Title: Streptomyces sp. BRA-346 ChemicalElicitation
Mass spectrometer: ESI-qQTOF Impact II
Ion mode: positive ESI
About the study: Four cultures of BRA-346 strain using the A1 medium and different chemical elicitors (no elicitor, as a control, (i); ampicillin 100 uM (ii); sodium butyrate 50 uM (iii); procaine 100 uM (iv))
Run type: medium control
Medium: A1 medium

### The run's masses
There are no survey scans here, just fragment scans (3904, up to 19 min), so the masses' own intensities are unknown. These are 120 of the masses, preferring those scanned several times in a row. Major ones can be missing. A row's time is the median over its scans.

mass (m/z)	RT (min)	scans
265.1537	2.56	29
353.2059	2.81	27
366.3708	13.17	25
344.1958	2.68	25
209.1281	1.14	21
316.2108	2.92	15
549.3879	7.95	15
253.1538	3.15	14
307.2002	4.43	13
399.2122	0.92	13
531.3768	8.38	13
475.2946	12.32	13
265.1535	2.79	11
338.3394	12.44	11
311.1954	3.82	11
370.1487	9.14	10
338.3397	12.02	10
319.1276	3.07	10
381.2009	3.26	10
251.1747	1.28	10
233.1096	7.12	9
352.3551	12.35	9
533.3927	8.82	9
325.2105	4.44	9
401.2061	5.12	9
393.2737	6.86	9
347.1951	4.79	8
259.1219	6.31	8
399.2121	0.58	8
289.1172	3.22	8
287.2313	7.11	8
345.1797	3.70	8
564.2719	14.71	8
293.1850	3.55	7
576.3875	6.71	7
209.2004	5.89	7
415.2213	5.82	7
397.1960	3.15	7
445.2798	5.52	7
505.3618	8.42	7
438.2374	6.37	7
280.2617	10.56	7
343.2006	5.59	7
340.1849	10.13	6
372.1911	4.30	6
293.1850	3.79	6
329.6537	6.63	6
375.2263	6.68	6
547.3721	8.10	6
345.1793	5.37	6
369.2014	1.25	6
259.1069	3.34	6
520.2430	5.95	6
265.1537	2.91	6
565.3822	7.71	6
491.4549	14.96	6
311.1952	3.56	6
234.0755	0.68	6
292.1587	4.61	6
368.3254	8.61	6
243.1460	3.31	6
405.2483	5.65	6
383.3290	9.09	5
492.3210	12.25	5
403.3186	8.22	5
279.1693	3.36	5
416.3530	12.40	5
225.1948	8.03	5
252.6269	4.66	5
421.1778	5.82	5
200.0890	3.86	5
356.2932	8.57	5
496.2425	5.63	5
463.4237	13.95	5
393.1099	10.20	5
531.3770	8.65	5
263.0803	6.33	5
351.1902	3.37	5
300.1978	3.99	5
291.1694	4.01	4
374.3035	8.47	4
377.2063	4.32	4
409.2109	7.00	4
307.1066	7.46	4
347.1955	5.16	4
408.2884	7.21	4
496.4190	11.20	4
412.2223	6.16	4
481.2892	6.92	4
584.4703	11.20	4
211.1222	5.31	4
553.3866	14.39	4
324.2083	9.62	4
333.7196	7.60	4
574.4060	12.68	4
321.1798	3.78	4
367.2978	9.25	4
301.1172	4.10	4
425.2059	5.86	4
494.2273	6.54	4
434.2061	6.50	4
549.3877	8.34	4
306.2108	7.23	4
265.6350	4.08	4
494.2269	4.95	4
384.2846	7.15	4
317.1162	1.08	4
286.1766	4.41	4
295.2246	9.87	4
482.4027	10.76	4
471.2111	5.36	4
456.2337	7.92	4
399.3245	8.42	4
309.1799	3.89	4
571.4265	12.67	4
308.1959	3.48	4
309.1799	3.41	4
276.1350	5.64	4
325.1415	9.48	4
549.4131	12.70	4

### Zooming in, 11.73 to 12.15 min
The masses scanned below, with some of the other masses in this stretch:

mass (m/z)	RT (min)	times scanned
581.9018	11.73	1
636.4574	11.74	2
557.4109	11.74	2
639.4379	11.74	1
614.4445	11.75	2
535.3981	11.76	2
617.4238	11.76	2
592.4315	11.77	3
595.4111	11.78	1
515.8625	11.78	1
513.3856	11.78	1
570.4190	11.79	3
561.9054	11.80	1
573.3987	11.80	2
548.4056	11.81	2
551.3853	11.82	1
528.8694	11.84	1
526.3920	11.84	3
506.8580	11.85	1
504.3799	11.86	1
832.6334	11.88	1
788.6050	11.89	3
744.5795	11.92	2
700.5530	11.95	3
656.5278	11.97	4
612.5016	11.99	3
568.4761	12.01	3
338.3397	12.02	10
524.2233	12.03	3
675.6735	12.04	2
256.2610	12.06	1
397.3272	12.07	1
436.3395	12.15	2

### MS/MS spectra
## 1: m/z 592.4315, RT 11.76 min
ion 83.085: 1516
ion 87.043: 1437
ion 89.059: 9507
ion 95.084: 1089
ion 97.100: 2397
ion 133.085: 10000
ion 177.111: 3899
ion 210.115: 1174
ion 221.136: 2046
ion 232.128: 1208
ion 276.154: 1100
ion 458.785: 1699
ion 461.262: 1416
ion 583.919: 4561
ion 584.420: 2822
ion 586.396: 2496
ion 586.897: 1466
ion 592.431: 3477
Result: By mass alone: 97.100 C7H13+, 89.059 C4H9O2+, 87.043 C4H7O2+, 83.085 C6H11+.

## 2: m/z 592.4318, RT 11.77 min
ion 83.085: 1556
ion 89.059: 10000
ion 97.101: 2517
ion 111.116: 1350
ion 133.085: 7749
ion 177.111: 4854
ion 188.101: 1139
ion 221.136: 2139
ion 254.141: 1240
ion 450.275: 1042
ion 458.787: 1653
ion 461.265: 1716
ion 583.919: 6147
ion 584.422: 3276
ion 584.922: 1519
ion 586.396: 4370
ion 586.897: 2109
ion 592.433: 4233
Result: By mass alone: 111.116 C8H15+, 97.101 C7H13+, 89.059 C4H9O2+, 83.085 C6H11+.

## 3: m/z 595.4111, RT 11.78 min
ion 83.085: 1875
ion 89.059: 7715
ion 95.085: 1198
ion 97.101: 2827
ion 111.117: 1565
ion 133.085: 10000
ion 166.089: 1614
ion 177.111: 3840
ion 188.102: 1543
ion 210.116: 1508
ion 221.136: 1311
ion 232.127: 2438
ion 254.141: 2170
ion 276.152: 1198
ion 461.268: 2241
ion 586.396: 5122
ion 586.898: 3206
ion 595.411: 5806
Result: By mass alone: 111.117 C8H15+, 97.101 C7H13+, 95.085 C7H11+, 89.059 C4H9O2+, 83.085 C6H11+.

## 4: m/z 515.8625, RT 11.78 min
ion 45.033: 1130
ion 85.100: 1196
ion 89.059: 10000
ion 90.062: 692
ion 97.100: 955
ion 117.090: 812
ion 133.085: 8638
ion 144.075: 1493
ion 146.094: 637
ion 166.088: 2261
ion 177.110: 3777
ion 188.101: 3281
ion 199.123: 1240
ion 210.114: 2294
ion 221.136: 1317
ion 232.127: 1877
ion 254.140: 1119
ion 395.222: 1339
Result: By mass alone: 97.100 C7H13+, 89.059 C4H9O2+, 85.100 C6H13+, 45.033 C2H5O+.

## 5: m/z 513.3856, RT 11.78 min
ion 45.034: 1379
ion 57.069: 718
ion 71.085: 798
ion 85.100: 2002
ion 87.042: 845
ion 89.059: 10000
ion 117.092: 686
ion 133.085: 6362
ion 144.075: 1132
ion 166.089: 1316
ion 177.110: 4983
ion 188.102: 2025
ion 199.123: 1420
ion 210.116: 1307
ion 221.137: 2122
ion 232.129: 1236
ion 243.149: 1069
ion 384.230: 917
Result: By mass alone: 144.075 C5H10N3O2+, 89.059 C4H9O2+, 85.100 C6H13+, 71.085 C5H11+, 57.069 C4H9+, 45.034 C2H5O+.

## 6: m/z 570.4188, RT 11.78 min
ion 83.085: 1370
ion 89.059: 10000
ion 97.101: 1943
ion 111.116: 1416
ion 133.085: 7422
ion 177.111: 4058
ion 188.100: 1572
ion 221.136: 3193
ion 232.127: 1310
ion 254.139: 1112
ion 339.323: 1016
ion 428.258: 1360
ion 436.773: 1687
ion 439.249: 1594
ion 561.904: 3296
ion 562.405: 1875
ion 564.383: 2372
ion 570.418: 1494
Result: Tentative composition C28H60NO10+. Estimated probability 0.70.
Peak assignments:
  m/z 83.085 C6H11+
  m/z 89.059 C4H9O2+
  m/z 97.101 C7H13+
  m/z 111.116 C8H15+
  m/z 133.085 C6H13O3+
  m/z 177.111 C8H17O4+
  m/z 221.136 C10H21O5+
  m/z 570.418 precursor

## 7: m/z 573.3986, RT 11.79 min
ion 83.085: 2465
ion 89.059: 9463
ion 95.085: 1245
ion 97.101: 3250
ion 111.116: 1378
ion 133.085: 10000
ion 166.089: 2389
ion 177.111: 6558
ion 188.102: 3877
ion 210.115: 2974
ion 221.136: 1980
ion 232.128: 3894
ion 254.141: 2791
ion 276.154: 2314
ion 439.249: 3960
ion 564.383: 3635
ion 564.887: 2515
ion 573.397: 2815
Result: By mass alone: 111.116 C8H15+, 97.101 C7H13+, 89.059 C4H9O2+, 83.085 C6H11+.

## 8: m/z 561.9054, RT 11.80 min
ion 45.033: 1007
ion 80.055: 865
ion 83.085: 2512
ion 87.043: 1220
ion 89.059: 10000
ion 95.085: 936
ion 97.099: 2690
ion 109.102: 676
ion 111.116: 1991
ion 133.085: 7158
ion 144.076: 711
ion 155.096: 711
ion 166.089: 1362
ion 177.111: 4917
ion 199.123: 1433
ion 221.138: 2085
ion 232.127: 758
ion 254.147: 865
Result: By mass alone: 111.116 C8H15+, 97.099 C7H13+, 95.085 C7H11+, 89.059 C4H9O2+, 87.043 C4H7O2+, 83.085 C6H11+, 45.033 C2H5O+.

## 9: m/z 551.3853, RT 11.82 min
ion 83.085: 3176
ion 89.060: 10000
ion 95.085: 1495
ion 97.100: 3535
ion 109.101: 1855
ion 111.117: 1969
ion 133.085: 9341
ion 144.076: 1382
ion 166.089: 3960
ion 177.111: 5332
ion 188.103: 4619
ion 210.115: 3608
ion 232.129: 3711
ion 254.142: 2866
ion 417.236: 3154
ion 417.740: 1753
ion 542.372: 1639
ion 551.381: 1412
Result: By mass alone: 111.117 C8H15+, 109.101 C8H13+, 97.100 C7H13+, 95.085 C7H11+, 89.060 C4H9O2+, 83.085 C6H11+.

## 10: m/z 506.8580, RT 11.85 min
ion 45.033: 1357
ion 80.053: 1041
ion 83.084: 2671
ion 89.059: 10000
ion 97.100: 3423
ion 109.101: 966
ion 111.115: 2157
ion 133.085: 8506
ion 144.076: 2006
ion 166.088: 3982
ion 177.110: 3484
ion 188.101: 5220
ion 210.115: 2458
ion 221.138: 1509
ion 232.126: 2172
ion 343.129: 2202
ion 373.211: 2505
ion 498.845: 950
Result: By mass alone: 111.115 C8H15+, 109.101 C8H13+, 97.100 C7H13+, 89.059 C4H9O2+, 83.084 C6H11+, 45.033 C2H5O+.

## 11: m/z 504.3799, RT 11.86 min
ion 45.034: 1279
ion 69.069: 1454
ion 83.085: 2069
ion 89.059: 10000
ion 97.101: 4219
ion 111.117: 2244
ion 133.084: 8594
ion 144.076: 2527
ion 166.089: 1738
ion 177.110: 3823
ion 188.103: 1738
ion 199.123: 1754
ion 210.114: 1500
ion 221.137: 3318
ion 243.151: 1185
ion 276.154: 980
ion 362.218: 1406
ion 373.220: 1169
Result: By mass alone: 111.117 C8H15+, 97.101 C7H13+, 89.059 C4H9O2+, 83.085 C6H11+, 69.069 C5H9+, 45.034 C2H5O+.

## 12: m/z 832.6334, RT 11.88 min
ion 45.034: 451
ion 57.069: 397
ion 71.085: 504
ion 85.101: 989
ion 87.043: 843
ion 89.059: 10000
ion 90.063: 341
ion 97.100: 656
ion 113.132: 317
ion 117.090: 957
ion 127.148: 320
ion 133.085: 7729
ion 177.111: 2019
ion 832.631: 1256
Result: C42H90NO14+; most likely C42H86O14 as [M+NH4]+. No structure assigned. Estimated probability 0.95. Likely class: Organooxygen compounds.
Peak assignments:
  m/z 45.034 C2H5O+
  m/z 71.085 C5H11+
  m/z 85.101 C6H13+
  m/z 87.043 C4H7O2+
  m/z 89.059 C4H9O2+
  m/z 97.100 C7H13+
  m/z 117.090 C6H13O2+
  m/z 133.085 C6H13O3+
  m/z 177.111 C8H17O4+
  m/z 832.631 precursor

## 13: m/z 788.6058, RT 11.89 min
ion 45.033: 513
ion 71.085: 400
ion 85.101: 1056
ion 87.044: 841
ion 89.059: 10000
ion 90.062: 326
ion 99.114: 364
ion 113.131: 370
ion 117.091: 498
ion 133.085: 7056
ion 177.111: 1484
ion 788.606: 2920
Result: [M+NH4]+ of C40H82O13; a weak lead is CCCCCCCCCCCCCCCCOCCOCCOCCOCCOCCOCCOCCOCCOCCOCCOCCOCCO or something close to it. Estimated probability 0.52. Likely class: Organooxygen compounds.
Peak assignments:
  m/z 45.033 C2H5O+
  m/z 71.085 C5H11+
  m/z 85.101 C6H13+
  m/z 87.044 C4H7O2+
  m/z 89.059 C4H9O2+
  m/z 117.091 C6H13O2+
  m/z 133.085 C6H13O3+
  m/z 177.111 C8H17O4+
  m/z 788.606 precursor
Ranked candidates for C40H82O13 [M+NH4]+:
  CCCCCCCCCCCCCCCCOCCOCCOCCOCCOCCOCCOCCOCCOCCOCCOCCOCCO 0.38
  CCCCCCCCC(CCCCCC)COCCOCCOCCOCCOCCOCCOCCOCCOCCOCCOCCOCCO 0.05
  CCCCCCCCCCCCC(CC)COCCOCCOCCOCCOCCOCCOCCOCCOCCOCCOCCOCCO 0.04
  none of these 0.53

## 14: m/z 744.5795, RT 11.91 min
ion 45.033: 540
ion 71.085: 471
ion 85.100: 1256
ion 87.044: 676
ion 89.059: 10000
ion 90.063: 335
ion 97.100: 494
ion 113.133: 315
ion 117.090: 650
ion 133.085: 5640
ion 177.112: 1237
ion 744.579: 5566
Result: [M+NH4]+ of C38H78O12; a weak lead is CCCCCCCCCCCCCCCCOCCOCCOCCOCCOCCOCCOCCOCCOCCOCCOCCO or something close to it. Estimated probability 0.62. Likely class: Organooxygen compounds.
Peak assignments:
  m/z 45.033 C2H5O+
  m/z 71.085 C5H11+
  m/z 85.100 C6H13+
  m/z 87.044 C4H7O2+
  m/z 89.059 C4H9O2+
  m/z 97.100 C7H13+
  m/z 117.090 C6H13O2+
  m/z 133.085 C6H13O3+
  m/z 177.112 C8H17O4+
  m/z 744.579 precursor

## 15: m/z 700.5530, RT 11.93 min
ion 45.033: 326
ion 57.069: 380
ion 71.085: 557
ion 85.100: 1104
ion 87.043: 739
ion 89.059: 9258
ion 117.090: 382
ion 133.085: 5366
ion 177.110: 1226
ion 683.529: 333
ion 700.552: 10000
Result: C36H78NO11+; most likely C36H74O11 as [M+NH4]+. No structure assigned. Estimated probability 0.96. Likely class: Organooxygen compounds.
Peak assignments:
  m/z 57.069 C4H9+
  m/z 71.085 C5H11+
  m/z 85.100 C6H13+
  m/z 87.043 C4H7O2+
  m/z 89.059 C4H9O2+
  m/z 117.090 C6H13O2+
  m/z 133.085 C6H13O3+
  m/z 177.110 C8H17O4+
  m/z 700.552 precursor
Ranked candidates for C36H74O11 [M+NH4]+:
  CCCCCCCCCCCCCCCCOCCOCCOCCOCCOCCOCCOCCOCCOCCOCCO 0.50
  none of these 0.50

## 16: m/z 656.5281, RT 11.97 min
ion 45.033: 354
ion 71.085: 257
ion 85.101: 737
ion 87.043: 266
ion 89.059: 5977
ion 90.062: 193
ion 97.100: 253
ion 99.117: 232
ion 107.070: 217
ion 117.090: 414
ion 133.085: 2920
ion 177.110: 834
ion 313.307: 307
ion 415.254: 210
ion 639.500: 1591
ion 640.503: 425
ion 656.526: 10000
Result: [M+NH4]+ of C34H70O10; a weak lead is CCCCCCCCCCCCCCCCOCCOCCOCCOCCOCCOCCOCCOCCOCCO or something close to it. Estimated probability 0.68. Likely class: Organooxygen compounds.
Peak assignments:
  m/z 45.033 C2H5O+
  m/z 71.085 C5H11+
  m/z 85.101 C6H13+
  m/z 87.043 C4H7O2+
  m/z 97.100 C7H13+
  m/z 117.090 C6H13O2+
  m/z 313.307 C20H41O2+
  m/z 639.500 C34H71O10+ loss of NH3
  m/z 656.526 precursor

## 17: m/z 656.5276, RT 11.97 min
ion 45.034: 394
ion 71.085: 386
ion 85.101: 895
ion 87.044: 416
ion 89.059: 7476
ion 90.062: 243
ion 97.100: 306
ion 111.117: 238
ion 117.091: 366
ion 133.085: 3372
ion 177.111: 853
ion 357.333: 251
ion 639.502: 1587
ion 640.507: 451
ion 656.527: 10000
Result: [M+NH4]+ of C34H70O10; a weak lead is CCCCCCCCCCCCCCCCOCCOCCOCCOCCOCCOCCOCCOCCOCCO or something close to it. Estimated probability 0.66. Likely class: Organooxygen compounds.
Peak assignments:
  m/z 45.034 C2H5O+
  m/z 71.085 C5H11+
  m/z 85.101 C6H13+
  m/z 87.044 C4H7O2+
  m/z 97.100 C7H13+
  m/z 117.091 C6H13O2+
  m/z 639.502 C34H71O10+ loss of NH3
  m/z 656.527 precursor

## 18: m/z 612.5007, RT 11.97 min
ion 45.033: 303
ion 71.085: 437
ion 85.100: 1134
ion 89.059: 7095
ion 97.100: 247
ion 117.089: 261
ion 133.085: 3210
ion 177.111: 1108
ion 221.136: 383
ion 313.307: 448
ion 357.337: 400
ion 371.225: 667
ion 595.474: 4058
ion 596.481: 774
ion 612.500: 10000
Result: [M+NH4]+ of C32H66O9; a weak lead is CCCCCCCCCCCCCCCCOCCOCCOCCOCCOCCOCCOCCOCCO or something close to it. Estimated probability 0.53. Likely class: Organooxygen compounds.
Peak assignments:
  m/z 45.033 C2H5O+
  m/z 71.085 C5H11+
  m/z 85.100 C6H13+
  m/z 313.307 C20H41O2+
  m/z 371.225 C16H35O9+
  m/z 595.474 C32H67O9+ loss of NH3
  m/z 612.500 precursor

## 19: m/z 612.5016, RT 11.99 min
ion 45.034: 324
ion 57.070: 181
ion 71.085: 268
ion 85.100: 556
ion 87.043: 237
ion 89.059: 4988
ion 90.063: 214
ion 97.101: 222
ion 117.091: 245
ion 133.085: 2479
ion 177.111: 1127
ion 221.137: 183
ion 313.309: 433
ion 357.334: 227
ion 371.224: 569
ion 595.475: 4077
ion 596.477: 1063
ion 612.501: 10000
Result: [M+NH4]+ of C32H66O9; a weak lead is CCCCCCCCCCCCCCCCOCCOCCOCCOCCOCCOCCOCCOCCO or something close to it. Estimated probability 0.52. Likely class: Organooxygen compounds.
Peak assignments:
  m/z 45.034 C2H5O+
  m/z 71.085 C5H11+
  m/z 85.100 C6H13+
  m/z 87.043 C4H7O2+
  m/z 97.101 C7H13+
  m/z 117.091 C6H13O2+
  m/z 313.309 C20H41O2+
  m/z 371.224 C16H35O9+
  m/z 595.475 C32H67O9+ loss of NH3
  m/z 612.501 precursor

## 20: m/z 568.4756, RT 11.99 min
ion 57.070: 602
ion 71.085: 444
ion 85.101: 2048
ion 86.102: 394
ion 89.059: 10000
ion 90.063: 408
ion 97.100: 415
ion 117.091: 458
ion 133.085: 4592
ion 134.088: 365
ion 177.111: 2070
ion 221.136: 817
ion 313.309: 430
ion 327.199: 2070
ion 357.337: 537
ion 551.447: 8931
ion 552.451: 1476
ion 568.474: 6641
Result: [M+NH4]+ of C30H62O8; a weak lead is CCCCCCCCCCCCCCCCOCCOCCOCCOCCOCCOCCOCCO or something close to it. Estimated probability 0.68. Likely class: Organooxygen compounds.
Peak assignments:
  m/z 57.070 C4H9+
  m/z 71.085 C5H11+
  m/z 85.101 C6H13+
  m/z 97.100 C7H13+
  m/z 117.091 C6H13O2+
  m/z 327.199 C14H31O8+
  m/z 551.447 C30H63O8+ loss of NH3
  m/z 568.474 precursor

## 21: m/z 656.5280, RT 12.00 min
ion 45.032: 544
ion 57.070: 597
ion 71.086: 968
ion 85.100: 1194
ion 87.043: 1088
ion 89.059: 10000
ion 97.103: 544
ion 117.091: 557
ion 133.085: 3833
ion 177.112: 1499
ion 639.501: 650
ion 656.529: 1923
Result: [M+NH4]+ of C34H70O10; a weak lead is CCCCCCCCCCCCCCCCOCCOCCOCCOCCOCCOCCOCCOCCOCCO or something close to it. Estimated probability 0.70. Likely class: Organooxygen compounds.
Peak assignments:
  m/z 45.032 C2H5O+
  m/z 57.070 C4H9+
  m/z 71.086 C5H11+
  m/z 85.100 C6H13+
  m/z 87.043 C4H7O2+
  m/z 117.091 C6H13O2+
  m/z 639.501 C34H71O10+ loss of NH3
  m/z 656.529 precursor

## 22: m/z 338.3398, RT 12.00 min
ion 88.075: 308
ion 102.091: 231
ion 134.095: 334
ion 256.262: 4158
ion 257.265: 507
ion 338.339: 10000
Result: Likely N-cyclohexylhexadecanamide, CCCCCCCCCCCCCCCC(=O)NC1CCCCC1 or a close isomer (C22H43NO, [M+H]+). Estimated probability 0.75. Likely class: Fatty Acyls.
Peak assignments:
  m/z 88.075 C4H10NO+
  m/z 102.091 C5H12NO+
  m/z 256.262 C16H34NO+ loss of C6H10
  m/z 338.339 precursor

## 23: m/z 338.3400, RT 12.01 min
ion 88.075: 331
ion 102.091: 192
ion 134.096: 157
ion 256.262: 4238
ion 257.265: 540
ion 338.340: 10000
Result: Likely N-cyclohexylhexadecanamide, CCCCCCCCCCCCCCCC(=O)NC1CCCCC1 or a close isomer (C22H43NO, [M+H]+). Estimated probability 0.75. Likely class: Fatty Acyls.
Peak assignments:
  m/z 88.075 C4H10NO+
  m/z 102.091 C5H12NO+
  m/z 256.262 C16H34NO+ loss of C6H10
  m/z 338.340 precursor

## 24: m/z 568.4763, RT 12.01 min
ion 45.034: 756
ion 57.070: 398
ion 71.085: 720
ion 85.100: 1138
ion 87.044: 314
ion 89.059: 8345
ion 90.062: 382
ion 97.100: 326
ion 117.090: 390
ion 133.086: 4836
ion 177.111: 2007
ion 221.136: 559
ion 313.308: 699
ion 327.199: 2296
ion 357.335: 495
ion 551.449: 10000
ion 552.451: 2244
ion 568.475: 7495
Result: [M+NH4]+ of C30H62O8; a weak lead is CCCCCCCCCCCCCCCCOCCOCCOCCOCCOCCOCCOCCO or something close to it. Estimated probability 0.67. Likely class: Organooxygen compounds.
Peak assignments:
  m/z 45.034 C2H5O+
  m/z 71.085 C5H11+
  m/z 85.100 C6H13+
  m/z 327.199 C14H31O8+
  m/z 551.449 C30H63O8+ loss of NH3
  m/z 568.475 precursor

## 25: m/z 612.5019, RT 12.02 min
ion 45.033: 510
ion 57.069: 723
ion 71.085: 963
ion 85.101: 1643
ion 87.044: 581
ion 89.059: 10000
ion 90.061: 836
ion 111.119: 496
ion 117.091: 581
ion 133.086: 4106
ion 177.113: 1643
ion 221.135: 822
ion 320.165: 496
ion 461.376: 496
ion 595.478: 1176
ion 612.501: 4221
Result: [M+NH4]+ of C32H66O9; a weak lead is CCCCCCCCCCCCCCCCOCCOCCOCCOCCOCCOCCOCCOCCO or something close to it. Estimated probability 0.52. Likely class: Organooxygen compounds.
Peak assignments:
  m/z 45.033 C2H5O+
  m/z 57.069 C4H9+
  m/z 71.085 C5H11+
  m/z 85.101 C6H13+
  m/z 87.044 C4H7O2+
  m/z 117.091 C6H13O2+
  m/z 595.478 C32H67O9+ loss of NH3
  m/z 612.501 precursor

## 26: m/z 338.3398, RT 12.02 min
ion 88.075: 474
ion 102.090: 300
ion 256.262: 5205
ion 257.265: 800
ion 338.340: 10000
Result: Likely N-cyclohexylhexadecanamide, CCCCCCCCCCCCCCCC(=O)NC1CCCCC1 or a close isomer (C22H43NO, [M+H]+). Estimated probability 0.75. Likely class: Fatty Acyls.
Peak assignments:
  m/z 88.075 C4H10NO+
  m/z 102.090 C5H12NO+
  m/z 256.262 C16H34NO+ loss of C6H10
  m/z 338.340 precursor

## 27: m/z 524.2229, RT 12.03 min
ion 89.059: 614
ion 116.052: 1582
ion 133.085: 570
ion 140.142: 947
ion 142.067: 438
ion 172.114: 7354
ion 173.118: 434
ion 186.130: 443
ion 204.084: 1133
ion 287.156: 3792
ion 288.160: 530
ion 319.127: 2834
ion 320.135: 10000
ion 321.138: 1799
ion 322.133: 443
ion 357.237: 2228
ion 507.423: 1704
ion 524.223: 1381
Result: By mass alone: 140.142 C9H18N+, 89.059 C4H9O2+.

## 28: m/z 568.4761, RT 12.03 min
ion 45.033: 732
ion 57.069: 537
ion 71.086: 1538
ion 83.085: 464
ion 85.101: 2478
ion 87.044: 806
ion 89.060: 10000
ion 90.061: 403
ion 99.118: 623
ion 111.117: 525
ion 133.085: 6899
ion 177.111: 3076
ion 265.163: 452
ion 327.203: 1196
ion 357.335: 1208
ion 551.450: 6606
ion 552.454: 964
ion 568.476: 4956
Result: [M+NH4]+ of C30H62O8; a weak lead is CCCCCCCCCCCCCCCCOCCOCCOCCOCCOCCOCCOCCO or something close to it. Estimated probability 0.68. Likely class: Organooxygen compounds.
Peak assignments:
  m/z 45.033 C2H5O+
  m/z 57.069 C4H9+
  m/z 71.086 C5H11+
  m/z 83.085 C6H11+
  m/z 85.101 C6H13+
  m/z 87.044 C4H7O2+
  m/z 111.117 C8H15+
  m/z 265.163 C12H25O6+
  m/z 551.450 C30H63O8+ loss of NH3
  m/z 568.476 precursor

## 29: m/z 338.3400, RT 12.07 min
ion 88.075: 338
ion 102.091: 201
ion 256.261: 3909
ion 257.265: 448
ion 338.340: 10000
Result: Likely N-cyclohexylhexadecanamide, CCCCCCCCCCCCCCCC(=O)NC1CCCCC1 or a close isomer (C22H43NO, [M+H]+). Estimated probability 0.75. Likely class: Fatty Acyls.
Peak assignments:
  m/z 88.075 C4H10NO+
  m/z 102.091 C5H12NO+
  m/z 256.261 C16H34NO+ loss of C6H10
  m/z 338.340 precursor

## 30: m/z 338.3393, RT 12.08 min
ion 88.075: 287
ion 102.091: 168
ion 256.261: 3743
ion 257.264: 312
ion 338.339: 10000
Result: Likely N-cyclohexylhexadecanamide, CCCCCCCCCCCCCCCC(=O)NC1CCCCC1 or a close isomer (C22H43NO, [M+H]+). Estimated probability 0.75. Likely class: Fatty Acyls.
Peak assignments:
  m/z 88.075 C4H10NO+
  m/z 102.091 C5H12NO+
  m/z 256.261 C16H34NO+ loss of C6H10
  m/z 338.339 precursor

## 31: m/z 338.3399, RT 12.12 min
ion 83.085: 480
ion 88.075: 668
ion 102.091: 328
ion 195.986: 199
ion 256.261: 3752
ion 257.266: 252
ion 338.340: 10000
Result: Likely N-cyclohexylhexadecanamide, CCCCCCCCCCCCCCCC(=O)NC1CCCCC1 or a close isomer (C22H43NO, [M+H]+). Estimated probability 0.75. Likely class: Fatty Acyls.
Peak assignments:
  m/z 83.085 C6H11+
  m/z 88.075 C4H10NO+
  m/z 102.091 C5H12NO+
  m/z 256.261 C16H34NO+ loss of C6H10
  m/z 338.340 precursor

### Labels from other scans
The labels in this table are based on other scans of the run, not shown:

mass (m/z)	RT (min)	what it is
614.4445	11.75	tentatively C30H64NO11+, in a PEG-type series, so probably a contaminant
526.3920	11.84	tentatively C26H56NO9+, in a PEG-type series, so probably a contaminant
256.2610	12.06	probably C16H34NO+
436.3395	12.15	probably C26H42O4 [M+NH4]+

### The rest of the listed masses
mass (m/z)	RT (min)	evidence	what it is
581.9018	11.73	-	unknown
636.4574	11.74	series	likely an ethoxylated polymer, in a series 44.026 Da apart in neutral mass
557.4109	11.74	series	likely an ethoxylated polymer, in a series 44.026 Da apart in neutral mass
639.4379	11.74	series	likely an ethoxylated polymer, in a series 44.026 Da apart in neutral mass
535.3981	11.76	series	likely an ethoxylated polymer, in a series 44.026 Da apart in neutral mass
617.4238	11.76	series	likely an ethoxylated polymer, in a series 44.026 Da apart in neutral mass
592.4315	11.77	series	likely an ethoxylated polymer, in a series 44.026 Da apart in neutral mass
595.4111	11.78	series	likely an ethoxylated polymer, in a series 44.026 Da apart in neutral mass
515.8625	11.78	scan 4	unknown
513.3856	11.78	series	likely an ethoxylated polymer, in a series 44.026 Da apart in neutral mass
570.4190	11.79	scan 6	tentatively C28H60NO10+, in a PEG-type series, so probably a contaminant
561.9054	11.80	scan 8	unknown
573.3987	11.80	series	likely an ethoxylated polymer, in a series 44.026 Da apart in neutral mass
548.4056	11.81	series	likely an ethoxylated polymer, in a series 44.026 Da apart in neutral mass
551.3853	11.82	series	likely an ethoxylated polymer, in a series 44.026 Da apart in neutral mass
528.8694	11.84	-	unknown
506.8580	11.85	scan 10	unknown
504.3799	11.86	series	likely an ethoxylated polymer, in a series 44.026 Da apart in neutral mass
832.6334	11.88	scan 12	probably C42H86O14 [M+NH4]+
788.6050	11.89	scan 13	tentatively CCCCCCCCCCCCCCCCOCCOCCOCCOCCOCCOCCOCCOCCOCCOCCOCCOCCO or an isomer, C40H82O13 [M+NH4]+, usually a lab contaminant
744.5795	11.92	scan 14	tentatively CCCCCCCCCCCCCCCCOCCOCCOCCOCCOCCOCCOCCOCCOCCOCCOCCO or an isomer, C38H78O12 [M+NH4]+, usually a lab contaminant
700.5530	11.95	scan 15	probably C36H74O11 [M+NH4]+
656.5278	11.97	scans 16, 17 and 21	tentatively CCCCCCCCCCCCCCCCOCCOCCOCCOCCOCCOCCOCCOCCOCCO or an isomer, C34H70O10 [M+NH4]+, usually a lab contaminant
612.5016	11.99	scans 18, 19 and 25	tentatively CCCCCCCCCCCCCCCCOCCOCCOCCOCCOCCOCCOCCOCCO or an isomer, C32H66O9 [M+NH4]+, usually a lab contaminant
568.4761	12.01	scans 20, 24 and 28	tentatively CCCCCCCCCCCCCCCCOCCOCCOCCOCCOCCOCCOCCO or an isomer, C30H62O8 [M+NH4]+, usually a lab contaminant
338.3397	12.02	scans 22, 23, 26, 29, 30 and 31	likely N-cyclohexylhexadecanamide or an isomer, C22H43NO [M+H]+, usually a lab contaminant
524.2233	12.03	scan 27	unknown
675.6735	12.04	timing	probably [2M+H]+ of the molecule that gives 338.3397 (likely N-cyclohexylhexadecanamide or an isomer), usually a lab contaminant
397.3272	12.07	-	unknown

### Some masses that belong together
- At 12.02 min, 2 masses probably come from one molecule, likely N-cyclohexylhexadecanamide or an isomer (C22H43NO), usually a lab contaminant: 338.3397 [M+H]+ and 675.6735 [2M+H]+.